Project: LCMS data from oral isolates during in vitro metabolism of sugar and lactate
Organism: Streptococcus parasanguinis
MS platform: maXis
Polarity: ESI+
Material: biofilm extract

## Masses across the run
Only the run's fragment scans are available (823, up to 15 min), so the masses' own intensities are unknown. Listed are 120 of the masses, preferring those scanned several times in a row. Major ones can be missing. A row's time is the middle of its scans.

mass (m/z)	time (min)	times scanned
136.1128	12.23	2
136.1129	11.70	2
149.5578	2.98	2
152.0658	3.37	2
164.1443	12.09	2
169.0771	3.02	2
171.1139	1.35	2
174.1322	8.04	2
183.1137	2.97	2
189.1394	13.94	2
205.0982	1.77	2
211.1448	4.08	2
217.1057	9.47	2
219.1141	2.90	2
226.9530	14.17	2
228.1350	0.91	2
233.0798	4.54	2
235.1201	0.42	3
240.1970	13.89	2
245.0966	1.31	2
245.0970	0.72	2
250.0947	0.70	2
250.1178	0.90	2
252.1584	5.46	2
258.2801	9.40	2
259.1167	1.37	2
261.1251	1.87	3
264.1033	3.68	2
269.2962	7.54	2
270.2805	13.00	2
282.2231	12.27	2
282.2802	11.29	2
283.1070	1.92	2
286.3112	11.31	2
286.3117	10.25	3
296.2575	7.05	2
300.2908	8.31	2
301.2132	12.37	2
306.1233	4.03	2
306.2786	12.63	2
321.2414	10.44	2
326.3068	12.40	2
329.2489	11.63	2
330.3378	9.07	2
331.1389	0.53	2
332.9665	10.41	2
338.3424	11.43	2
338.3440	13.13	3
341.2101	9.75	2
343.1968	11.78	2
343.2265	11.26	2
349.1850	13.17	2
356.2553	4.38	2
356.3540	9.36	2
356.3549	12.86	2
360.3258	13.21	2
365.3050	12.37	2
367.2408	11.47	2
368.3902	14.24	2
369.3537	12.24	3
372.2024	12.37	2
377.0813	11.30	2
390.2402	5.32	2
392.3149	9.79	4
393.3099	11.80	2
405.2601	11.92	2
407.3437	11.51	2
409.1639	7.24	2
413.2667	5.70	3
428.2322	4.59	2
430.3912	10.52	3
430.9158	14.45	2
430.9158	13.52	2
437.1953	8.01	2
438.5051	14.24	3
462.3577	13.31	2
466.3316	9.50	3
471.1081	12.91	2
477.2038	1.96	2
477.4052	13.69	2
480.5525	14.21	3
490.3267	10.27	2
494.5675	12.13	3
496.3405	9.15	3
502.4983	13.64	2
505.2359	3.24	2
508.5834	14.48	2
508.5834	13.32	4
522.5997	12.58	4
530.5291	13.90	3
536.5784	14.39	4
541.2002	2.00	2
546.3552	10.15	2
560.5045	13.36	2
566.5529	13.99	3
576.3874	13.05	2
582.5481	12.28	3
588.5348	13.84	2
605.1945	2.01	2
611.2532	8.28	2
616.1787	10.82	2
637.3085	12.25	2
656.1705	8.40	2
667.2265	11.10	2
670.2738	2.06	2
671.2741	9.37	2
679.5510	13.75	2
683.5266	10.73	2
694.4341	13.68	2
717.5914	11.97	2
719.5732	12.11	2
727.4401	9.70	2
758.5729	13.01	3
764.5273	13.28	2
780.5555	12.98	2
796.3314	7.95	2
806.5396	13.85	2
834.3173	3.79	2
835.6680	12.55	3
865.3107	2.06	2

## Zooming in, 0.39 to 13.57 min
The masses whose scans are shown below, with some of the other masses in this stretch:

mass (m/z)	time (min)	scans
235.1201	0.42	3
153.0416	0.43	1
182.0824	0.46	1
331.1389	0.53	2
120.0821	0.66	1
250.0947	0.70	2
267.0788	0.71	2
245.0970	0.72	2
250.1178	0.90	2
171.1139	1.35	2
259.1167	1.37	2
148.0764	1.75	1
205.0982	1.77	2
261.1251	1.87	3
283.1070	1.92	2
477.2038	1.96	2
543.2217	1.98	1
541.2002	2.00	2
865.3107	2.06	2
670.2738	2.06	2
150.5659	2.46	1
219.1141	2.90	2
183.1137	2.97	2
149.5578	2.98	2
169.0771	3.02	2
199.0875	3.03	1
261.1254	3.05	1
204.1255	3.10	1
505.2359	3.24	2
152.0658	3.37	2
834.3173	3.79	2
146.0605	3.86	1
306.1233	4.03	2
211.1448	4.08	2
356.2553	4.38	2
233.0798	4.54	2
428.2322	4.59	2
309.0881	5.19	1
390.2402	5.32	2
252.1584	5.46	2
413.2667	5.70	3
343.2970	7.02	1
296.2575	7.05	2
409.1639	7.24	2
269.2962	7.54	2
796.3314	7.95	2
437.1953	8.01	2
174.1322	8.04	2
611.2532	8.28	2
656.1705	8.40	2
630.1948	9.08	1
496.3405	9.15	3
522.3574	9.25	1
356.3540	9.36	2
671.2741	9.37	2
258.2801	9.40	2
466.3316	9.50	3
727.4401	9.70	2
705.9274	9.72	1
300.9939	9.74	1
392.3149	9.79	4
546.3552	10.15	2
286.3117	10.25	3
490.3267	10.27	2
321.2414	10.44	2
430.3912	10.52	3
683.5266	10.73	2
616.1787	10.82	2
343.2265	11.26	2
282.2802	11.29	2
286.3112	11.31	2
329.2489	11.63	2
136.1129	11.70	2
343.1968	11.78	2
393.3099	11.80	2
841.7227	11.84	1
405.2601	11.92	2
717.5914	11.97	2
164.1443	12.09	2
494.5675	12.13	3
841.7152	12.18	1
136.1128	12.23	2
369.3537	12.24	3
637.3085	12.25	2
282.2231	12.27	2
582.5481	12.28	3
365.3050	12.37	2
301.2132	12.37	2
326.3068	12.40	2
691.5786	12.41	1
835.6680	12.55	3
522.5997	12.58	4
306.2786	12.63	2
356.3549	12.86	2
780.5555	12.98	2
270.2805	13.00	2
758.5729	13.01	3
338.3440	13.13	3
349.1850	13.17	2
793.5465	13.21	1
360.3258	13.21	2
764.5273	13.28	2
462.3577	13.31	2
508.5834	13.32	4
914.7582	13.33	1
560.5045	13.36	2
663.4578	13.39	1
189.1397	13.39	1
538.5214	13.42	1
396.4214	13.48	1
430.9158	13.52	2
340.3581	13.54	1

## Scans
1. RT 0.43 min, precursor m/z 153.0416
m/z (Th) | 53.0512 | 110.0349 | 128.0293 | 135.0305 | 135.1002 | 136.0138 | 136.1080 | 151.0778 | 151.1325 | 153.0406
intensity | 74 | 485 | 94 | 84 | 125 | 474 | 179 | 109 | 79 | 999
Ion C5H5N4O2+, likely [M+H]+ of C5H4N4O2; structure open.
Possible structures for C5H4N4O2 [M+H]+ (probability):
  34% Oxypurinol, O=c1nc2[nH][nH]cc-2c(=O)[nH]1
  5% 3-hydroxy-7H-purin-6-one, O=c1ncn(O)c2nc[nH]c12
  61% other
Fragment ions:
  153.0406 C5H5N4O2+ precursor
  135.0305 C5H3N4O+ loss of H2O
  110.0349 C4H4N3O+ loss of HNCO

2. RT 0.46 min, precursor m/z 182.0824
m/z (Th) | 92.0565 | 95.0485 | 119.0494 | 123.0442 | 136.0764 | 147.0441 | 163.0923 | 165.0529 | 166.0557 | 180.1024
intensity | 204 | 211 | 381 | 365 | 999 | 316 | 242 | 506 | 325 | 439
Composition C9H12NO3+; not identified further. Class: Carboxylic acids and derivatives.
Possible structures for C9H11NO3 [M+H]+ (probability):
  34% Tyrosine, NC(Cc1ccc(O)cc1)C(=O)O
  5% 3-Hydroxyphenylalanine, NC(Cc1cccc(O)c1)C(=O)O
  5% o-Tyrosine, NC(Cc1ccccc1O)C(=O)O
  56% other
Fragment ions:
  165.0529 C9H9O3+ loss of NH3
  147.0441 C9H7O2+ loss of H2O + NH3
  136.0764 C8H10NO+ loss of CH2O2
  123.0442 C7H7O2+ loss of C2H5NO
  119.0494 C8H7O+ loss of CH5NO2
  95.0485 C6H7O+ loss of C3H5NO2

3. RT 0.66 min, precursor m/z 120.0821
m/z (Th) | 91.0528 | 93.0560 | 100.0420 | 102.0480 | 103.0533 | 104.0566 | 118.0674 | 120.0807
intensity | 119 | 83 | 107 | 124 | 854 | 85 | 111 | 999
Composition C8H10N+; not identified further.
Fragment ions:
  120.0807 C8H10N+ precursor
  103.0533 C8H7+ loss of NH3
  91.0528 C7H7+ loss of CH3N

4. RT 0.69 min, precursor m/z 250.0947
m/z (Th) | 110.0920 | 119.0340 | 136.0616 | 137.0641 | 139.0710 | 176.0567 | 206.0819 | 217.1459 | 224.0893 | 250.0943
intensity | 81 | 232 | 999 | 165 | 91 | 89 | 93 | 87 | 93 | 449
Ion C10H12N5O3+, likely [M+H]+ of C10H11N5O3; structure open. This scan alone may not settle the call.
Fragment ions:
  250.0943 C10H12N5O3+ precursor
  176.0567 C7H6N5O+ loss of C3H6O2
  136.0616 C5H6N5+ loss of C5H6O3
  119.0340 C5H3N4+ loss of C5H9NO3

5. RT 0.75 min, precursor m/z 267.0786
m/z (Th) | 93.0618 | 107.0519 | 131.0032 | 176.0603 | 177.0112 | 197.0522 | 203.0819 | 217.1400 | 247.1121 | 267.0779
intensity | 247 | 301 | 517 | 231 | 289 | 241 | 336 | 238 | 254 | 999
Ion formula probably C10H16N2NaO3S+. This scan alone may not settle the call.

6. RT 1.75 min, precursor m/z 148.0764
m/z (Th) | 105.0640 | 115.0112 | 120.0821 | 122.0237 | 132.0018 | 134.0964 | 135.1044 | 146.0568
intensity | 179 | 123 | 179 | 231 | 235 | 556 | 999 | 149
Ion formula probably C9H10NO+. Possibly formed in the source. Some main peaks are unassigned, so the spectrum may be mixed.

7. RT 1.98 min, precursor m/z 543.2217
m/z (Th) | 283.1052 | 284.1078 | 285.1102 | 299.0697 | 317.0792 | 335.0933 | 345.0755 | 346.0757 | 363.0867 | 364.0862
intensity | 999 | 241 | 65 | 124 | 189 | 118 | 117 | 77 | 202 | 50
Composition C28H32N4NaO6+; not identified further.
Fragment ions:
  346.0757 C17H13N3NaO4+ loss of C11H19NO2

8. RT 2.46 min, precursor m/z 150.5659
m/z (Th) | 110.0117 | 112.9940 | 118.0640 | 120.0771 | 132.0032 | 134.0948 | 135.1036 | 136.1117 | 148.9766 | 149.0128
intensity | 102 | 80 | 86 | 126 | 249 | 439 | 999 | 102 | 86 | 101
No formula scored well. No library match.

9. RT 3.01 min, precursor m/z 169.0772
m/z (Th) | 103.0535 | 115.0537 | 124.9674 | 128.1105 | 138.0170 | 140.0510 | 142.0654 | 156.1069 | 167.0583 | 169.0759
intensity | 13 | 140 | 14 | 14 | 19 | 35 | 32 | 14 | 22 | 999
Ion C11H9N2+, likely [M+H]+ of C11H8N2; structure open.
Fragment ions:
  169.0759 C11H9N2+ precursor
  142.0654 C10H8N+ loss of HCN
  140.0510 C10H6N+ loss of CH3N
  115.0537 C9H7+ loss of C2H2N2
  103.0535 C8H7+ loss of C3H2N2

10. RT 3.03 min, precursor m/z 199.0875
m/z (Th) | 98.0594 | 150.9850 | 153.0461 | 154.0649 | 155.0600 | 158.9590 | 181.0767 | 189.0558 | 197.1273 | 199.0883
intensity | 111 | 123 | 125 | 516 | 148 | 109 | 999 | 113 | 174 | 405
Ion C12H11N2O+, likely [M+H]+ of C12H10N2O; structure open.
Possible structures for C12H10N2O [M+H]+ (probability):
  10% 2-hydroxy-1-methylpyrido[3,4-b]indole, Cc1c2nc3ccccc3c-2ccn1O
  4% 4-Nitrosodiphenylamine, O=Nc1ccc(Nc2ccccc2)cc1
  86% other
Fragment ions:
  199.0883 C12H11N2O+ precursor
  181.0767 C12H9N2+ loss of H2O
  155.0600 C10H7N2+ loss of C2H4O
  154.0649 C11H8N+ loss of CH3NO

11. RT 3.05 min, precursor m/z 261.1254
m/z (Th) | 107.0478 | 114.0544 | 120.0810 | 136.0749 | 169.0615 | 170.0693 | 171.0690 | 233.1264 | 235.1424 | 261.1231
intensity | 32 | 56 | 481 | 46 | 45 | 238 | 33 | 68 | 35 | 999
Tentative: cyclo(Phe-4-Hyp) (C14H16N2O3, [M+H]+), O=C1NC(Cc2ccccc2)C(=O)N2CC(O)CC12, or a close isomer.
Fragment ions:
  261.1231 C14H17N2O3+ precursor
  233.1264 C13H17N2O2+ loss of CO
  120.0810 C8H10N+ loss of C6H7NO3
  114.0544 C5H8NO2+ loss of C9H9NO

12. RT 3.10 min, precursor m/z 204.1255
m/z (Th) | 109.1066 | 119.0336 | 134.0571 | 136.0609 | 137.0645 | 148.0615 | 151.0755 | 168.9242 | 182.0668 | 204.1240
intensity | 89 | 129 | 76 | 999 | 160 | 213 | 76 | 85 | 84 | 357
Ion C10H14N5+, likely [M+H]+ of C10H13N5; structure open. Class: Imidazopyrimidines.
Fragment ions:
  204.1240 C10H14N5+ precursor
  148.0615 C6H6N5+ loss of C4H8
  136.0609 C5H6N5+ loss of C5H8
  119.0336 C5H3N4+ loss of C5H11N

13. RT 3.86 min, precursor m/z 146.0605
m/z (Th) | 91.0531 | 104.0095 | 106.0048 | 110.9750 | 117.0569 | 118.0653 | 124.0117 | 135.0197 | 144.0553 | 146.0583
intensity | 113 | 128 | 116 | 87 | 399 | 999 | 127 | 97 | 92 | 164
Composition C9H8NO+; not identified further.
Fragment ions:
  118.0653 C8H8N+ loss of CO
  91.0531 C7H7+ loss of C2HNO

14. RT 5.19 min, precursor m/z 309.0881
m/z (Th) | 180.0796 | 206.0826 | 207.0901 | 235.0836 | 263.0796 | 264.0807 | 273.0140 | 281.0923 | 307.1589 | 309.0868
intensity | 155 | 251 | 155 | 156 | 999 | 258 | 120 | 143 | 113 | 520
Ion formula probably C17H13N2O4+.
Possible structures for C17H12N2O4 [M+H]+ (probability):
  49% Flazin, O=C(O)c1cc2c([nH]c3ccccc32)c(-c2ccc(CO)o2)n1
  7% Chaetominedione, O=c1[nH]c(O)c2cc3ccccc3nc2c1-c1ccc(CO)o1
  44% other
Fragment ions:
  309.0868 C17H13N2O4+ precursor
  281.0923 C16H13N2O3+ loss of CO
  263.0796 C16H11N2O2+ loss of CH2O2
  207.0901 C14H11N2+ loss of C3H2O4
  180.0796 C13H10N+ loss of C4H3NO4

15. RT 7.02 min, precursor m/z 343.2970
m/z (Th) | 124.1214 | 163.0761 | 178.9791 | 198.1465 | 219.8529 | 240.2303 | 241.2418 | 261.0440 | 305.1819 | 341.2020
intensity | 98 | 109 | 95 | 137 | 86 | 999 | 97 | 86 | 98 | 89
Composition C19H39N2O3+; not identified further.
Fragment ions:
  240.2303 C15H30NO+ loss of C4H9NO2
  198.1465 C11H20NO2+ loss of C8H19NO
  163.0761 C10H11O2+

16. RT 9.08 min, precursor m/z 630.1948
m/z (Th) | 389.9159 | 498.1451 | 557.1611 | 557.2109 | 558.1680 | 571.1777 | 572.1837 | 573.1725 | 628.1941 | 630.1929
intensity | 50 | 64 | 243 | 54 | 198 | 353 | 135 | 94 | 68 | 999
Mass differences fit C5H8O4 to 498.1451. No formula scored well. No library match.

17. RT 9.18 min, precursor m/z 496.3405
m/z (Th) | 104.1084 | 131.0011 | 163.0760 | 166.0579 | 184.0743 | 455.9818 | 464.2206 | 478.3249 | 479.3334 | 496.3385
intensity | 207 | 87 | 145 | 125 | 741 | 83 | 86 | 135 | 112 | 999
Composition C24H51NO7P+; not identified further. Class: Glycerophospholipids.
Fragment ions:
  496.3385 C24H51NO7P+ precursor
  478.3249 C24H49NO6P+ loss of H2O
  163.0760 C10H11O2+
  104.1084 C5H14NO+

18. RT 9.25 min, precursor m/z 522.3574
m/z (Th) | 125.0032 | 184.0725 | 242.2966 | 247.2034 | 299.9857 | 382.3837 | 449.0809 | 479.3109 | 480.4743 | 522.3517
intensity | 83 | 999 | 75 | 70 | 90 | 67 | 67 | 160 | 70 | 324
Composition C26H53NO7P+; not identified further.
Fragment ions:
  522.3517 C26H53NO7P+ precursor
  479.3109 C24H48O7P+ loss of C2H5N
  247.2034 C17H27O+
  184.0725 C5H15NO4P+

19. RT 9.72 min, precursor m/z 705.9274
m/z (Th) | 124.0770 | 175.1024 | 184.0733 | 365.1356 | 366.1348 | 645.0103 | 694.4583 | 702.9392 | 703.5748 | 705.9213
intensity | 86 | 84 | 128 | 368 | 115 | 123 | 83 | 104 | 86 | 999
Low-mass fragments fit 124.0770 C7H10NO+. No formula scored well. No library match.

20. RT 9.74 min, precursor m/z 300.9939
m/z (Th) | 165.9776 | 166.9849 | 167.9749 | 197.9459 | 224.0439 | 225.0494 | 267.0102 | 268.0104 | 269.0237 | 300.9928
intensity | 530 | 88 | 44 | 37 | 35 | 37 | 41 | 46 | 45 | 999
Ion C14H9N2S3+, likely [M+H]+ of C14H8N2S3; structure open.
Possible structures for C14H8N2S3 [M+H]+ (probability):
  5% 2-(1,3-benzothiazol-2-ylsulfanyl)-1,3-benzothiazole, c1ccc2sc(Sc3nc4ccccc4s3)nc2c1
  5% 2-(1,2-benzothiazol-3-ylsulfanyl)-1,3-benzothiazole, c1ccc2sc(Sc3nsc4ccccc34)nc2c1
  90% other
Fragment ions:
  300.9928 C14H9N2S3+ precursor
  225.0494 C13H9N2S+ loss of CS2
  165.9776 C7H4NS2+ loss of C7H5NS

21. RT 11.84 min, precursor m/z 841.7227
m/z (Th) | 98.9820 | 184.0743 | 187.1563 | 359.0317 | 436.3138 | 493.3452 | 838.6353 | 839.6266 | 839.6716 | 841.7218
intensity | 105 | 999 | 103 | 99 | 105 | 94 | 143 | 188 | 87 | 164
sphingomyelin; SM 44:2;O2; C49H97N2O6P; [M+H]+.

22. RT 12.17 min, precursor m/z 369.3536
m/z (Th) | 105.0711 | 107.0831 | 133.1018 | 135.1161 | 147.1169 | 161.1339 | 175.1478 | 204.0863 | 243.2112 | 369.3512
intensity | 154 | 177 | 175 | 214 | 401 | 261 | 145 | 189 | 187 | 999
Composition C27H45+; not identified further. Class: Steroids and steroid derivatives.
Fragment ions:
  369.3512 C27H45+ precursor
  243.2112 C18H27+ loss of C9H18
  175.1478 C13H19+ loss of C14H26
  161.1339 C12H17+
  147.1169 C11H15+
  135.1161 C10H15+
  133.1018 C10H13+
  105.0711 C8H9+

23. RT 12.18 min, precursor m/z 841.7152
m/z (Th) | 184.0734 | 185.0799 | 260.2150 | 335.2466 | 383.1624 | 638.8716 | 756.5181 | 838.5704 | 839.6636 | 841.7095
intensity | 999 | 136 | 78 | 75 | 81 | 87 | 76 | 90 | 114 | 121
sphingomyelin; SM 44:2;O2; C49H97N2O6P; [M+H]+.

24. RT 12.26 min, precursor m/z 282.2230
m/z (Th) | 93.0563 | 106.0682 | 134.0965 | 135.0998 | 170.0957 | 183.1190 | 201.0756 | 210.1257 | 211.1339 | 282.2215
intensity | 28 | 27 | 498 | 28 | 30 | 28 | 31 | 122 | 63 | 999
Composition C20H28N+; not identified further.
Possible structures for C20H27N [M+H]+ (probability):
  26% N-phenyl-4-(2,4,4-trimethylpentan-2-yl)aniline, CC(C)(C)CC(C)(C)c1ccc(Nc2ccccc2)cc1
  74% other
Fragment ions:
  282.2215 C20H28N+ precursor
  210.1257 C15H16N+ loss of C5H12
  170.0957 C12H12N+ loss of C8H16
  134.0965 C9H12N+ loss of C11H16

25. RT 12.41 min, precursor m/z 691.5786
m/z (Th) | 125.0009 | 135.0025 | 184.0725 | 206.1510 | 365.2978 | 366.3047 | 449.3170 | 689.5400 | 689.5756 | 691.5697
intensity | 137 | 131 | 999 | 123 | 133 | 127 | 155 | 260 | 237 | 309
Fragments are those of a sphingomyelin. Mass fits SM 33:0;O2, C38H79N2O6P, as [M+H]+.
Fragment ions:
  691.5697 C38H80N2O6P+ precursor
  449.3170 C22H46N2O5P+
  184.0725 C5H15NO4P+
  125.0009 C2H6O4P+

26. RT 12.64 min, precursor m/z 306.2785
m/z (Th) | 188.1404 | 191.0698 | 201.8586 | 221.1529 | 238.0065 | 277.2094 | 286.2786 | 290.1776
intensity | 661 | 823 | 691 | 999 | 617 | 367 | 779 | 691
Composition C18H37NNaO+; not identified further. Another ion of the same compound would help confirm this.

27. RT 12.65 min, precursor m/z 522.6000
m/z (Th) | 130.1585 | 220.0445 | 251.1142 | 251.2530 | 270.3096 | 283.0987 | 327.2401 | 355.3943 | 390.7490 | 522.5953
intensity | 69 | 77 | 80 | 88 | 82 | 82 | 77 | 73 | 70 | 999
Ion formula probably C36H76N+. This scan alone may not settle the call.

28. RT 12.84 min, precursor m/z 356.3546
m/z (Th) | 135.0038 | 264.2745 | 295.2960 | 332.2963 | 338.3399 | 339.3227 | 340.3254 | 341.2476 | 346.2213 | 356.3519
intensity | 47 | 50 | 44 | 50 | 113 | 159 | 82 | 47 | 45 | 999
Composition C22H46NO2+; not identified further.

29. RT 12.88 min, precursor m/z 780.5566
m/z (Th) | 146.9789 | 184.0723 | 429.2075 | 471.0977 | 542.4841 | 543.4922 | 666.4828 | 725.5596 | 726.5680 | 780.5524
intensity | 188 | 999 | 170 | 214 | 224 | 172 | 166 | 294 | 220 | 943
Ion formula probably C44H79NO8P+. Class: Glycerophospholipids.
Fragment ions:
  780.5524 C44H79NO8P+ precursor
  666.4828 C38H69NO6P+ loss of C6H10O2
  184.0723 C5H15NO4P+

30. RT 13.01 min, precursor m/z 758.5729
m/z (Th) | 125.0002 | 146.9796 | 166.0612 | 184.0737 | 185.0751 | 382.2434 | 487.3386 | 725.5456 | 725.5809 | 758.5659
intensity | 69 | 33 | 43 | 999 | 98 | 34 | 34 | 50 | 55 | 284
Probably PC 34:2, C42H80NO8P, as [M+H]+.
Fragment ions:
  758.5659 C42H81NO8P+ precursor
  166.0612 C5H13NO3P+
  125.0002 C2H6O4P+

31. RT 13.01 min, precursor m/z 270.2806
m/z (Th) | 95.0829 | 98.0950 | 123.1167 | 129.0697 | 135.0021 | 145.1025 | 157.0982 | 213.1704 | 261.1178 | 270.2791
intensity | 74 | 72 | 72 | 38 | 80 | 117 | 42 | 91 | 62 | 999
Ion formula probably C17H36NO+.

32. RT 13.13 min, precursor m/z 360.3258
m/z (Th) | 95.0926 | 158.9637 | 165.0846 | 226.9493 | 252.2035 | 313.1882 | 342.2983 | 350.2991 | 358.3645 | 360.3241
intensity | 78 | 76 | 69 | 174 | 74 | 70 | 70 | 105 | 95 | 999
Ion formula probably C22H43NNaO+. Another ion of the same compound would help confirm this.

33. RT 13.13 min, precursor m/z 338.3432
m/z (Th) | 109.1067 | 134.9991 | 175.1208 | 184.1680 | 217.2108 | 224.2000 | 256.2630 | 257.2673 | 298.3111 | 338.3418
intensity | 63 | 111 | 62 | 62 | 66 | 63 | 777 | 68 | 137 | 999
Ion formula probably C22H44NO+.
Fragment ions:
  338.3418 C22H44NO+ precursor
  298.3111 C19H40NO+ loss of C3H4
  256.2630 C16H34NO+ loss of C6H10
  224.2000 C14H26NO+ loss of C8H18
  184.1680 C11H22NO+ loss of C11H22

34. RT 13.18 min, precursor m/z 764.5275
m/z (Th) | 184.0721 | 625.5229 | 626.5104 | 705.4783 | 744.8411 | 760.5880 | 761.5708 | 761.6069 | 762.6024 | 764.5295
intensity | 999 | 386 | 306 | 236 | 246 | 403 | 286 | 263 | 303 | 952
Ion formula probably C43H75NO8P+.

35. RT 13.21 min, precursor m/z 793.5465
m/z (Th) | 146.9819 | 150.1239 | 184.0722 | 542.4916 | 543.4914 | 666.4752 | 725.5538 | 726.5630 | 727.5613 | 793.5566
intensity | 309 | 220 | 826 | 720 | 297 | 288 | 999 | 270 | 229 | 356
No formula scored well. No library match.

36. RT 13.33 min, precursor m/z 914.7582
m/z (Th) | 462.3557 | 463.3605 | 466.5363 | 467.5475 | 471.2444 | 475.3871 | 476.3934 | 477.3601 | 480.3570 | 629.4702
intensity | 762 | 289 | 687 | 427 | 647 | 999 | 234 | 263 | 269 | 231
No formula scored well. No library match.

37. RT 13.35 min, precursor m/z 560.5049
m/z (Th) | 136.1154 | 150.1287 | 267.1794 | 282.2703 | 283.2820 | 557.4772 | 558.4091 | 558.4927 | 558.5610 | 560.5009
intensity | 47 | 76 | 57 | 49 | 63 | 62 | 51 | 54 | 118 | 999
Composition C34H67NNaO3+; not identified further. Another ion of the same compound would help confirm this.

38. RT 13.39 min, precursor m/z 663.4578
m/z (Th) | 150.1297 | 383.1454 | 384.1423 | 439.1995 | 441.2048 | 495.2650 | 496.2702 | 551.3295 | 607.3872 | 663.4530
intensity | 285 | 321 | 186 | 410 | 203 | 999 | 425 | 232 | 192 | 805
Ion C42H64O4P+, likely [M+H]+ of C42H63O4P; structure open.

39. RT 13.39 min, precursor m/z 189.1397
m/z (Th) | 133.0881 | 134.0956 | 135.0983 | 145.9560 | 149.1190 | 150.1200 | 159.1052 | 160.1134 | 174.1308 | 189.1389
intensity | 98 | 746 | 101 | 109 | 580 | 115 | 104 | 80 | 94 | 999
Ion C12H17N2+, likely [M+H]+ of C12H16N2; structure open.
Fragment ions:
  189.1389 C12H17N2+ precursor
  160.1134 C11H14N+ loss of CH3N
  134.0956 C9H12N+ loss of C3H5N

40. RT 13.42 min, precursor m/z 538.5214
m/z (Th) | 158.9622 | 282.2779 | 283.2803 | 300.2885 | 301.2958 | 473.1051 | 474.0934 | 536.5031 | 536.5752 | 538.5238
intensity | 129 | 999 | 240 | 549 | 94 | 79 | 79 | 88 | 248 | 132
Tentatively the lipid Cer 34:1;O2 (C34H67NO3, [M+H]+).
Fragment ions:
  538.5238 C34H68NO3+ precursor
  300.2885 C18H38NO2+
  282.2779 C18H36NO+

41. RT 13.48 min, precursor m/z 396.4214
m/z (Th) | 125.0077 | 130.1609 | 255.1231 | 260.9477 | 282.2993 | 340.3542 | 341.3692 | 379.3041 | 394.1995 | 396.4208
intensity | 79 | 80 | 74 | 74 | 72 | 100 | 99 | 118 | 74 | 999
Ion formula probably C26H54NO+. This scan alone may not settle the call.

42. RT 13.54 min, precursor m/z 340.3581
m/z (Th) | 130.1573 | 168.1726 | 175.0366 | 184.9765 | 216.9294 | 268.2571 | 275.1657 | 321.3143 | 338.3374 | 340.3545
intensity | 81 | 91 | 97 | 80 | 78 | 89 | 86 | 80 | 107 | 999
Composition C22H46NO+; not identified further. This scan alone may not settle the call.

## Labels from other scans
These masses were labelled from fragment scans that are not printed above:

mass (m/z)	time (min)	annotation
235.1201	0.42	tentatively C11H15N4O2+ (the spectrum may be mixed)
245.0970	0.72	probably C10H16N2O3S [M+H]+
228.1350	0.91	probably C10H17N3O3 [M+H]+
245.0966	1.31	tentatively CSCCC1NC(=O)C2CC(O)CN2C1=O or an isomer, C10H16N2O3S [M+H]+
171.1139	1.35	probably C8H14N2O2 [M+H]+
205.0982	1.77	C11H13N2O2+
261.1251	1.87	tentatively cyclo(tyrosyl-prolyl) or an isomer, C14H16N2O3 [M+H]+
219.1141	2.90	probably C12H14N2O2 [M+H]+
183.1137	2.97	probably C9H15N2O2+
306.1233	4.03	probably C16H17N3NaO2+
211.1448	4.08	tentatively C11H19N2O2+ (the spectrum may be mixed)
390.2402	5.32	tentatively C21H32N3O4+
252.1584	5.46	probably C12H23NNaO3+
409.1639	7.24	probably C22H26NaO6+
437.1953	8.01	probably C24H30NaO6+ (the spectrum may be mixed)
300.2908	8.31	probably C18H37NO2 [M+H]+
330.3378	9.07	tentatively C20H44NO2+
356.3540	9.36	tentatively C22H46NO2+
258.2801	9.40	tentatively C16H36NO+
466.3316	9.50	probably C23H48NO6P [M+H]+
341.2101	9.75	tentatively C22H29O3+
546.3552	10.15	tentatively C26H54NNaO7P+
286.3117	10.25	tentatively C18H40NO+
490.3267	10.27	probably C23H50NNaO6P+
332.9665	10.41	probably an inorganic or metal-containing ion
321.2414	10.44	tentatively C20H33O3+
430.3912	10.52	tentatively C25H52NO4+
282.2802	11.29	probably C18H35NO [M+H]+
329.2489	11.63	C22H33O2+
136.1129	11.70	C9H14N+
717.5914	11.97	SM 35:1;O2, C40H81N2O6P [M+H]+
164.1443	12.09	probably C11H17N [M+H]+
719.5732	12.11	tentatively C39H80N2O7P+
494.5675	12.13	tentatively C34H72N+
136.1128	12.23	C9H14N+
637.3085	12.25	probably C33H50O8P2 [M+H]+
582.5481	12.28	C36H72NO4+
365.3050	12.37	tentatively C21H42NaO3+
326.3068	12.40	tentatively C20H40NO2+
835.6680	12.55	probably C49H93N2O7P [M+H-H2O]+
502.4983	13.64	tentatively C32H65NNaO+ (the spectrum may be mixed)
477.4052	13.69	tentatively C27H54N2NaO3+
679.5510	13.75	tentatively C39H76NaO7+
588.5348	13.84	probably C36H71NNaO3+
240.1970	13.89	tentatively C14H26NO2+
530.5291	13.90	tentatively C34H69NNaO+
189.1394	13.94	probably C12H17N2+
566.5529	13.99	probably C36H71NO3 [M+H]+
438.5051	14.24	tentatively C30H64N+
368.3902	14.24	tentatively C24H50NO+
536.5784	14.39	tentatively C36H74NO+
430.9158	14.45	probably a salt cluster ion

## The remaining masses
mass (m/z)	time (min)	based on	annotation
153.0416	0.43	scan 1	probably C5H4N4O2 [M+H]+
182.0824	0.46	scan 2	C9H12NO3+
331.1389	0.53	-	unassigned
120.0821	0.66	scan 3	C8H10N+
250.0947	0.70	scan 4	probably C10H11N5O3 [M+H]+
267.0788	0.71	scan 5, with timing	probably [M+Na]+ of the molecule that gives 245.0970 (C10H16N2O3S)
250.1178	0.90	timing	probably [M+Na]+ of the molecule that gives 228.1350 (C10H17N3O3)
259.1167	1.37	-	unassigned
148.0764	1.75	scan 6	tentatively C9H10NO+ (the spectrum may be mixed)
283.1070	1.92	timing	probably [M+Na]+ of the molecule that gives 261.1251 (tentatively cyclo(tyrosyl-prolyl) or an isomer)
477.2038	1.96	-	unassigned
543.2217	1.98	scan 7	C28H32N4NaO6+
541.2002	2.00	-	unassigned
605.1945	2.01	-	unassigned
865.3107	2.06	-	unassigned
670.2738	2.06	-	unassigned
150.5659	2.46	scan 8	unassigned
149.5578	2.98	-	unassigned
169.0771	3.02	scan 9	probably C11H8N2 [M+H]+
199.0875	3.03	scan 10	probably C12H10N2O [M+H]+
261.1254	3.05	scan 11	tentatively cyclo(Phe-4-Hyp) or an isomer, C14H16N2O3 [M+H]+
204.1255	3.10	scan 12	probably C10H13N5 [M+H]+
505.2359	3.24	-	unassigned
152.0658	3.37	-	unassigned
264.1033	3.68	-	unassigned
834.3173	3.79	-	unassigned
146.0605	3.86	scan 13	C9H8NO+
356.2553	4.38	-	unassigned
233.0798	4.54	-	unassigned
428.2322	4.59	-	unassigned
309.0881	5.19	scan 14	tentatively C17H13N2O4+
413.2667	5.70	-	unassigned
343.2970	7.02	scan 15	C19H39N2O3+
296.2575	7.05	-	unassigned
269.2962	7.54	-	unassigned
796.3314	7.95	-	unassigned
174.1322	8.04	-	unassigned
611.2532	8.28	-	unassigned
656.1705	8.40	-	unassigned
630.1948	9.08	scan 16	unassigned
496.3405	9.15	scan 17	C24H51NO7P+
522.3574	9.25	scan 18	C26H53NO7P+
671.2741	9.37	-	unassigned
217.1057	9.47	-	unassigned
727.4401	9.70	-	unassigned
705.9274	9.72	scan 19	unassigned
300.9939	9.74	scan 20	probably C14H8N2S3 [M+H]+
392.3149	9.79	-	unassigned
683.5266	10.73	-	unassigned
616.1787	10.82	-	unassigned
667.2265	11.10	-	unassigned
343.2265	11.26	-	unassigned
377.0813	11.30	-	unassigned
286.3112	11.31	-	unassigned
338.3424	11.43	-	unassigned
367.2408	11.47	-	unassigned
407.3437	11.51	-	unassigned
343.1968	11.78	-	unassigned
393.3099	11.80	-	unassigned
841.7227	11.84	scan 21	SM 44:2;O2, C49H97N2O6P [M+H]+
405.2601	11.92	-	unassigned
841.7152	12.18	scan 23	SM 44:2;O2, C49H97N2O6P [M+H]+
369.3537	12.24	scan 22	C27H45+
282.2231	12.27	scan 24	C20H28N+
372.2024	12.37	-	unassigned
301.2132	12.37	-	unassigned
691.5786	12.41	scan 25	SM 33:0;O2, C38H79N2O6P [M+H]+
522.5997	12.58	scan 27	tentatively C36H76N+
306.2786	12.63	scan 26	probably C18H37NNaO+
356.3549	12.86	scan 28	probably C22H46NO2+
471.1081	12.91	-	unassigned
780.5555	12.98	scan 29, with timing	tentatively C44H79NO8P+, though it may just be [M+Na]+ of the molecule that gives 758.5729 (likely PC 34:2)
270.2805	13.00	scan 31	tentatively C17H36NO+
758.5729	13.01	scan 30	likely PC 34:2, C42H80NO8P [M+H]+
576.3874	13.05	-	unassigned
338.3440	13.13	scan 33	tentatively C22H44NO+
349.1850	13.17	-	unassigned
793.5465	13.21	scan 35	unassigned
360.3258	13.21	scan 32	tentatively C22H43NNaO+
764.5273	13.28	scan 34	tentatively C43H75NO8P+
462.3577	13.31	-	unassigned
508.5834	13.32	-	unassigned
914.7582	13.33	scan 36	unassigned
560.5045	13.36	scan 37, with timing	probably [M+Na]+ of the molecule that gives 538.5214 (tentatively Cer 34:1;O2)
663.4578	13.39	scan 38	probably C42H63O4P [M+H]+
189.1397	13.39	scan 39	probably C12H16N2 [M+H]+
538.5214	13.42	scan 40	tentatively Cer 34:1;O2, C34H67NO3 [M+H]+
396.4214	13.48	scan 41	tentatively C26H54NO+
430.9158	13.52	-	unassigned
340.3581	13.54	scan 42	probably C22H46NO+
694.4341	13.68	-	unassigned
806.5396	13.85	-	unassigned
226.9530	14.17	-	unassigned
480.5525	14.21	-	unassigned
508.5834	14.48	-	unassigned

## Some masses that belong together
- At 0.72 min, 2 masses probably come from one molecule, C10H16N2O3S: 245.0970 [M+H]+ and 267.0788 [M+Na]+.
- At 0.91 min, 2 masses probably come from one molecule, C10H17N3O3: 228.1350 [M+H]+ and 250.1178 [M+Na]+.
- At 1.87 min, 2 masses probably come from one molecule, tentatively cyclo(tyrosyl-prolyl) or an isomer (C14H16N2O3): 261.1251 [M+H]+ and 283.1070 [M+Na]+.
- At 13.42 min, 2 masses probably come from one molecule, tentatively Cer 34:1;O2 (C34H67NO3): 538.5214 [M+H]+ and 560.5045 [M+Na]+.